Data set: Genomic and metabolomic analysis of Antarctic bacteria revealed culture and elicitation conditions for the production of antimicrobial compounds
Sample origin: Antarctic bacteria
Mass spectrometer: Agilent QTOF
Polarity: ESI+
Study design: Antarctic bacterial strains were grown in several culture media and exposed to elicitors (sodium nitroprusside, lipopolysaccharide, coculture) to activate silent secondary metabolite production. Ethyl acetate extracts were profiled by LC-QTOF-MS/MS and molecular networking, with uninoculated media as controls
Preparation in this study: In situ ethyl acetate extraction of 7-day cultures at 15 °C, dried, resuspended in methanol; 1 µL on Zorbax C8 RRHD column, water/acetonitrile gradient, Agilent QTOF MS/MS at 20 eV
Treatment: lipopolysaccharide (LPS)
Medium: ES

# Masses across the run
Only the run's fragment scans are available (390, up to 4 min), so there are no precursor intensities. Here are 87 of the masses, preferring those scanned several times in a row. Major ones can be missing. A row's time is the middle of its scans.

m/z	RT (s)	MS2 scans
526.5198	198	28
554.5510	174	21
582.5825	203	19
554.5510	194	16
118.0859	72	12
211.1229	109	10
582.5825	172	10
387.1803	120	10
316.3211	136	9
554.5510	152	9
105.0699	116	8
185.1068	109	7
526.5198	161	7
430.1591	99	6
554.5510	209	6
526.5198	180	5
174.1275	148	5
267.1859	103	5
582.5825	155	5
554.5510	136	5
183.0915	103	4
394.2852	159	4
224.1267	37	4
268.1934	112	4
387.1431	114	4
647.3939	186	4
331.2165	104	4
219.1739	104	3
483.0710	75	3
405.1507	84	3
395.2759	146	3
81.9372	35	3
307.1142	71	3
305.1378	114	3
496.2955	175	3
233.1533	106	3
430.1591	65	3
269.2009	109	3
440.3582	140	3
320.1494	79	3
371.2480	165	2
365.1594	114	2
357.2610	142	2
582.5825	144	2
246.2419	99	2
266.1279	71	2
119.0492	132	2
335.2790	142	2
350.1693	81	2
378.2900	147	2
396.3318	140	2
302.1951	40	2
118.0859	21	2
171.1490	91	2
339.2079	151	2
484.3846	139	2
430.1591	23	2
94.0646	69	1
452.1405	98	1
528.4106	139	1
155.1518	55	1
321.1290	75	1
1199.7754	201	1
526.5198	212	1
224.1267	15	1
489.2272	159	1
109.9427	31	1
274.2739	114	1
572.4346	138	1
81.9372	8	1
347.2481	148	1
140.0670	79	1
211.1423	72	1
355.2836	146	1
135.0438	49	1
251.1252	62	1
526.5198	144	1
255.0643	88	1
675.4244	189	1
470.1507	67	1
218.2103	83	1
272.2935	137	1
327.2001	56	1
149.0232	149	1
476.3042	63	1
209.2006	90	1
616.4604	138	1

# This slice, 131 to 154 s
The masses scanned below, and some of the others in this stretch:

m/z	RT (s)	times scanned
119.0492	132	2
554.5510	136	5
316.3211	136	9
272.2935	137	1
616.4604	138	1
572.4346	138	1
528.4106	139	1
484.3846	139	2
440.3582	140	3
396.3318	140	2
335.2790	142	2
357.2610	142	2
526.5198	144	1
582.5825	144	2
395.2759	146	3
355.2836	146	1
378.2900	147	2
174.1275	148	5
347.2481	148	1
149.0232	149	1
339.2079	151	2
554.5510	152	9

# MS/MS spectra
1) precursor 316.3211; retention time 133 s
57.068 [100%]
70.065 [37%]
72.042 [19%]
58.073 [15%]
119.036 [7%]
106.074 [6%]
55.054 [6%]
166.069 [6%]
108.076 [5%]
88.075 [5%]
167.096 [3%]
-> Composition C19H42NO2+; not identified further. This scan alone may not settle the call. Much of the strong signal is not assigned to this ion.

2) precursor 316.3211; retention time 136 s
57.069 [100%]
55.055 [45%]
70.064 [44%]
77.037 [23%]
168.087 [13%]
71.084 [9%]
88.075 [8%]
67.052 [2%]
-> Tentatively 2-[2-hydroxyethyl(pentadecyl)amino]ethanol, CCCCCCCCCCCCCCCN(CCO)CCO or a related isomer (C19H41NO2, [M+H]+).

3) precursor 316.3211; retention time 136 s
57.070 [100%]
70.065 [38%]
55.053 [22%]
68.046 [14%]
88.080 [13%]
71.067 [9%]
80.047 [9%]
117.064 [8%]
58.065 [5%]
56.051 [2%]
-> Tentatively 2-[2-hydroxyethyl(pentadecyl)amino]ethanol, CCCCCCCCCCCCCCCN(CCO)CCO or a related isomer (C19H41NO2, [M+H]+).

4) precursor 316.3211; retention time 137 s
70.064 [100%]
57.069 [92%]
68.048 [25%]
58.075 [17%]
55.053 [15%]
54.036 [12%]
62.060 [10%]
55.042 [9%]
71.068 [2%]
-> Fragment formulas: 70.064 C4H8N+, 57.069 C4H9+. Tentatively 2-[2-hydroxyethyl(pentadecyl)amino]ethanol, CCCCCCCCCCCCCCCN(CCO)CCO or a related isomer (C19H41NO2, [M+H]+).

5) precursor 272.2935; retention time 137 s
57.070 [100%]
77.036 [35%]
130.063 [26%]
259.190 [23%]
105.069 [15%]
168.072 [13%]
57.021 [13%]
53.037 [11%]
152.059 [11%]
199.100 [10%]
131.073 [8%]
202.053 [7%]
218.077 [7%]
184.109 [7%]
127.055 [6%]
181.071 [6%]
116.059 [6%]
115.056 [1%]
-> Best ion formula, uncertain: C17H38NO+. This scan alone may not settle the call.

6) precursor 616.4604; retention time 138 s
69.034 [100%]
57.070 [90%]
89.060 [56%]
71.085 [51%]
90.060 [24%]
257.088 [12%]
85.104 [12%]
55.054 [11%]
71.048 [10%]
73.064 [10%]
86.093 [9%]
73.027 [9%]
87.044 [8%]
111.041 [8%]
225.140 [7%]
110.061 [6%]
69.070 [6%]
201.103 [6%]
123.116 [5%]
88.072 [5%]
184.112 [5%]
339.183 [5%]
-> Best ion formula, uncertain: C30H66NO11+.
Structure candidates for C30H62O11 [M+NH4]+, most likely first:
CCCCCCCCCCOCCOCCOCCOCCOCCOCCOCCOCCOCCOCCO: 0.42
CCCCCCCCCCCCOOCCOCCOCCOCCOCCOCCOCCOCCOCCO: 0.05
none of these: 0.53

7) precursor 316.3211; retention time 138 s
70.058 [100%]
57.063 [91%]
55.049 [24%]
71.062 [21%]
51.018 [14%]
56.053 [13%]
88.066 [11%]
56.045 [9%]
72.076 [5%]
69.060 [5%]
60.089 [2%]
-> Best ion formula, uncertain: C19H42NO2+. This scan alone may not settle the call. Much of the strong signal is not assigned to this ion.

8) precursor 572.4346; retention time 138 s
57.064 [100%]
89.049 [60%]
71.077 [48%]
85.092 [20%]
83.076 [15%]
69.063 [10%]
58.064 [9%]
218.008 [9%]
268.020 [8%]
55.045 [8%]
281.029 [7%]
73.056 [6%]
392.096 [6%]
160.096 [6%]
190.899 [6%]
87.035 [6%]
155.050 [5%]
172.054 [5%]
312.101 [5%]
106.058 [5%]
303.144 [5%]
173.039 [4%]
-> Composition C28H62NO10+; not identified further. This scan alone may not settle the call. Much of the strong signal is not assigned to this ion.

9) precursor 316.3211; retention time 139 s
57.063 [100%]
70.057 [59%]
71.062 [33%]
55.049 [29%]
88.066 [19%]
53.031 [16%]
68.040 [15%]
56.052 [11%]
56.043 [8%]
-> Composition C19H42NO2+; not identified further. This scan alone may not settle the call. Much of the strong signal is not assigned to this ion.

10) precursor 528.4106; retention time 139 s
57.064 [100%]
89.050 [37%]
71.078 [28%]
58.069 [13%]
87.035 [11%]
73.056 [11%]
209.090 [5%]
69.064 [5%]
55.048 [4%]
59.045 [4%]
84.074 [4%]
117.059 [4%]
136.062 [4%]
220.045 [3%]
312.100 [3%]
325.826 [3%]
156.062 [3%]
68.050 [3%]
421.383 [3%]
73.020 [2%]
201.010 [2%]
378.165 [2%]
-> Best ion formula, uncertain: C26H58NO9+. This scan alone may not settle the call. Much of the strong signal is not assigned to this ion.

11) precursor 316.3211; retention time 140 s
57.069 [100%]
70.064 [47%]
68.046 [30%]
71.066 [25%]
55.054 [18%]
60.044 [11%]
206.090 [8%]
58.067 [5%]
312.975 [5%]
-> Tentatively 2-[2-hydroxyethyl(pentadecyl)amino]ethanol, CCCCCCCCCCCCCCCN(CCO)CCO or a related isomer (C19H41NO2, [M+H]+). Class: Organonitrogen compounds.

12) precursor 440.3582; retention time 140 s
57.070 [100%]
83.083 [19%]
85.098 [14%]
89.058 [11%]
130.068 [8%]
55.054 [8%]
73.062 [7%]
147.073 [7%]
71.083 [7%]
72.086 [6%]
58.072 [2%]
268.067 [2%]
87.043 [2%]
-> Tentatively CCCCCCCCCCOCCOCCOCCOCCOCCOCCO or a related isomer (C22H46O7, [M+NH4]+). This scan alone may not settle the call.

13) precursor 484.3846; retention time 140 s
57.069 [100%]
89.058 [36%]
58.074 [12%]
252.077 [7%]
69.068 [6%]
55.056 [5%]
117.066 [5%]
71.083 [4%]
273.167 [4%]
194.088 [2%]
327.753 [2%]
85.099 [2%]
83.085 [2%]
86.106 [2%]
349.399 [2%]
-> Likely formula C24H50O8 ([M+NH4]+, ion C24H54NO8+).
Structure candidates for C24H50O8 [M+NH4]+, most likely first:
CCCCCCCCCCOCCOCCOCCOCCOCCOCCOCCO: 0.50
CC(C)CCCCCCCOCCOCCOCCOCCOCCOCCOCCO: 0.05
CCCCCCCCOCCOCCOCCOCCOCCOCCOCCOCC: 0.04
none of these: 0.41

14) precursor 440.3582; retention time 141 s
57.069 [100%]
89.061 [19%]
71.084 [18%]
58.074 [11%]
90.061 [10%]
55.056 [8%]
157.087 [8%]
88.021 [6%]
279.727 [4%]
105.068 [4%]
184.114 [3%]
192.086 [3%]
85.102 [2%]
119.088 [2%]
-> Likely formula C22H46O7 ([M+NH4]+, ion C22H50NO7+).
Structure candidates for C22H46O7 [M+NH4]+, most likely first:
CCCCCCCCCCOCCOCCOCCOCCOCCOCCO: 0.50
none of these: 0.50

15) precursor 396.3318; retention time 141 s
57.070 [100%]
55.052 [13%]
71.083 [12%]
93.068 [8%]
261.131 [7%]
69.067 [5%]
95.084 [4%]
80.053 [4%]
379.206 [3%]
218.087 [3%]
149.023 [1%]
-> Likely formula C20H42O6 ([M+NH4]+, ion C20H46NO6+). Class: Organooxygen compounds. This scan alone may not settle the call.
Structure candidates for C20H42O6 [M+NH4]+, most likely first:
2-[2-[2-[2-(2-decoxyethoxy)ethoxy]ethoxy]ethoxy]ethanol, CCCCCCCCCCOCCOCCOCCOCCOCCO: 0.27
CCCCCCC(C)CCOCCOCCOCCOCCOCCO: 0.04
none of these: 0.69

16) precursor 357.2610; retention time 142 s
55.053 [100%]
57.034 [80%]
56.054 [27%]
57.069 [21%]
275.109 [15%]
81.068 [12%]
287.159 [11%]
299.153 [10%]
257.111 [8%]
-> Fragments: 57.034 C3H5O+, 55.053 C4H7+. Best ion formula, uncertain: C20H37O5+.
Structure candidates for C20H36O5 [M+H]+, most likely first:
C=CCCCCOCC(COCCCCC1CO1)OC1CCCCO1: 0.12
none of these: 0.88

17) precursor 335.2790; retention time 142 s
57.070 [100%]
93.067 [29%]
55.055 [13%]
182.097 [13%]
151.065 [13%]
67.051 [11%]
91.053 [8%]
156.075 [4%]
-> Likely formula C18H38O5 ([M+H]+, ion C18H39O5+). This scan alone may not settle the call.
Structure candidates for C18H38O5 [M+H]+, most likely first:
2-[2-[2-(2-decoxyethoxy)ethoxy]ethoxy]ethanol, CCCCCCCCCCOCCOCCOCCOCCO: 0.42
2-[2-[2-[2-(3-methylnonoxy)ethoxy]ethoxy]ethoxy]ethanol, CCCCCCC(C)CCOCCOCCOCCOCCO: 0.05
none of these: 0.53

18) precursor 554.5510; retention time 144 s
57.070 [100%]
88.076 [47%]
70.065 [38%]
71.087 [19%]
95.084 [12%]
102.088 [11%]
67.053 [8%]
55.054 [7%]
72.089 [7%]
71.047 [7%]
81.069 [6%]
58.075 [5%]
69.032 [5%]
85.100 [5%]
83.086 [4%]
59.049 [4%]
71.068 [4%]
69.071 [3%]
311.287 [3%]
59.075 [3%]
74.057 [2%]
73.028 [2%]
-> Fragments: 71.087 C5H11+, 57.070 C4H9+. Best ion formula, uncertain: C35H72NO3+.

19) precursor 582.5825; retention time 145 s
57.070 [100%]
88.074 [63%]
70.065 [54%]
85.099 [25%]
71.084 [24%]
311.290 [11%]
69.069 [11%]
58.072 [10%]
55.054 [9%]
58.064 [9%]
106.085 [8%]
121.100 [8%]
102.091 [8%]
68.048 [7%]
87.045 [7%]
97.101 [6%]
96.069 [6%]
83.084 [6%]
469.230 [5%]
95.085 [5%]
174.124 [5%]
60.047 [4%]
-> Low-mass fragments fit 88.074 C4H10NO+, 71.084 C5H11+, 70.065 C4H8N+, 69.069 C5H9+, 57.070 C4H9+. Candidate ion formulas, none certain: C37H76NO3+ 0.56. The first would be C37H75NO3 as [M+H]+.

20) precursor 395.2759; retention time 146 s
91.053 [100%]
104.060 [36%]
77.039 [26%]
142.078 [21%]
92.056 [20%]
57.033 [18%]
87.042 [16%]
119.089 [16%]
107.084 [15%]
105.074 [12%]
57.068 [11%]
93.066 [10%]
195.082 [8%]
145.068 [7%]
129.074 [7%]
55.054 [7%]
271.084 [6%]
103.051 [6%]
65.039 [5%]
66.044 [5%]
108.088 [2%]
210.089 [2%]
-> Likely formula C23H38O5 ([M+H]+, ion C23H39O5+). This scan alone may not settle the call.
Structure candidates for C23H38O5 [M+H]+, most likely first:
Gemeprost, CCCCC(C)(C)C(O)C=CC1C(O)CC(=O)C1CCCCC=CC(=O)OC: 0.18
none of these: 0.82

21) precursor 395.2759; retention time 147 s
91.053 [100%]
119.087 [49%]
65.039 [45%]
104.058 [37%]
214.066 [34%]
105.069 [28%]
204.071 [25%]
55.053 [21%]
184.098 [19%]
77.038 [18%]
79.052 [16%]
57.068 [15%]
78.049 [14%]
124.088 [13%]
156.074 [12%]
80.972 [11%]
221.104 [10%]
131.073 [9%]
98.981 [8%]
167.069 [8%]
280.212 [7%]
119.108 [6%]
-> Likely formula C23H38O5 ([M+H]+, ion C23H39O5+). This scan alone may not settle the call.
Structure candidates for C23H38O5 [M+H]+, most likely first:
Gemeprost, CCCCC(C)(C)C(O)C=CC1C(O)CC(=O)C1CCCCC=CC(=O)OC: 0.18
none of these: 0.82

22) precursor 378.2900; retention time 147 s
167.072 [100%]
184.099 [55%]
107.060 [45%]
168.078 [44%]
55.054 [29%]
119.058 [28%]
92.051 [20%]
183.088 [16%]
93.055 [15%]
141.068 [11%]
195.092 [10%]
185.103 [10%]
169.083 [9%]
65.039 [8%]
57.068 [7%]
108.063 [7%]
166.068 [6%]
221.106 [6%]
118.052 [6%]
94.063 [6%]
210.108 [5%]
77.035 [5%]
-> Low-mass fragments fit 65.039 C5H5+, 57.068 C4H9+, 55.054 C4H7+.

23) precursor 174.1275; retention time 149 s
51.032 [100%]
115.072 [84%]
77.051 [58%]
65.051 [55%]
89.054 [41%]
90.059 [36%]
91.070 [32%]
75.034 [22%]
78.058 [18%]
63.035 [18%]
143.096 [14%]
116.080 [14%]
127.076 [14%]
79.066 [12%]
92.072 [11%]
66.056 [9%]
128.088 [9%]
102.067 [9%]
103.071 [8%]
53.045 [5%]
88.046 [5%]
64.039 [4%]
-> Composition C12H16N+; not identified further. This scan alone may not settle the call. Much of the strong signal is not assigned to this ion.

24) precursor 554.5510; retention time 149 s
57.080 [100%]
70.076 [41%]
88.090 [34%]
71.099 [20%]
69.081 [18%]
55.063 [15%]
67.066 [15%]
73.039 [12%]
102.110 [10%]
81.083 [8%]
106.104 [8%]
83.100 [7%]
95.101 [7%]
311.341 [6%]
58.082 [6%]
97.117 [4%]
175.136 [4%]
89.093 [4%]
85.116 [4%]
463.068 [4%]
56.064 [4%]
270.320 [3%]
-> Best ion formula, uncertain: C35H72NO3+. This scan alone may not settle the call. Much of the strong signal is not assigned to this ion.

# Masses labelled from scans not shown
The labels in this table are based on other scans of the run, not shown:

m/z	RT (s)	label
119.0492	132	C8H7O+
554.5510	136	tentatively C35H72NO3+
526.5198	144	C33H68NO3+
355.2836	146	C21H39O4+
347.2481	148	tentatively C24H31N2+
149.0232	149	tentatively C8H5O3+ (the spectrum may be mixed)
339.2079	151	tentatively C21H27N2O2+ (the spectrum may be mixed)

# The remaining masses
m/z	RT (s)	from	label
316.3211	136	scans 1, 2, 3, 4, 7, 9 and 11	tentatively 2-[2-hydroxyethyl(pentadecyl)amino]ethanol or an isomer, C19H41NO2 [M+H]+, usually a lab contaminant
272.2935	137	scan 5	tentatively C17H38NO+
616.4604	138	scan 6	tentatively C30H66NO11+, in a PEG-type series, so probably a contaminant
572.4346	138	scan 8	probably C28H62NO10+ (the spectrum may be mixed), in a PEG-type series, so probably a contaminant
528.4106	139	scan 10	tentatively C26H58NO9+ (the spectrum may be mixed), in a PEG-type series, so probably a contaminant
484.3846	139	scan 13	probably C24H50O8 [M+NH4]+, in a PEG-type series, so probably a contaminant
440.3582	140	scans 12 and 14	tentatively CCCCCCCCCCOCCOCCOCCOCCOCCOCCO or an isomer, C22H46O7 [M+NH4]+, usually a lab contaminant
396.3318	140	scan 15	probably C20H42O6 [M+NH4]+, in a PEG-type series, so probably a contaminant
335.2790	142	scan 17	probably C18H38O5 [M+H]+
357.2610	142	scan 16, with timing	tentatively C20H37O5+, though it may just be [M+Na]+ of the molecule that gives 335.2790 (C18H38O5)
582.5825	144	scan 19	unknown
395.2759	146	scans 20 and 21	probably C23H38O5 [M+H]+
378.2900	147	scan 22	unknown
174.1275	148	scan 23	probably C12H16N+ (the spectrum may be mixed)
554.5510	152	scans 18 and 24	tentatively C35H72NO3+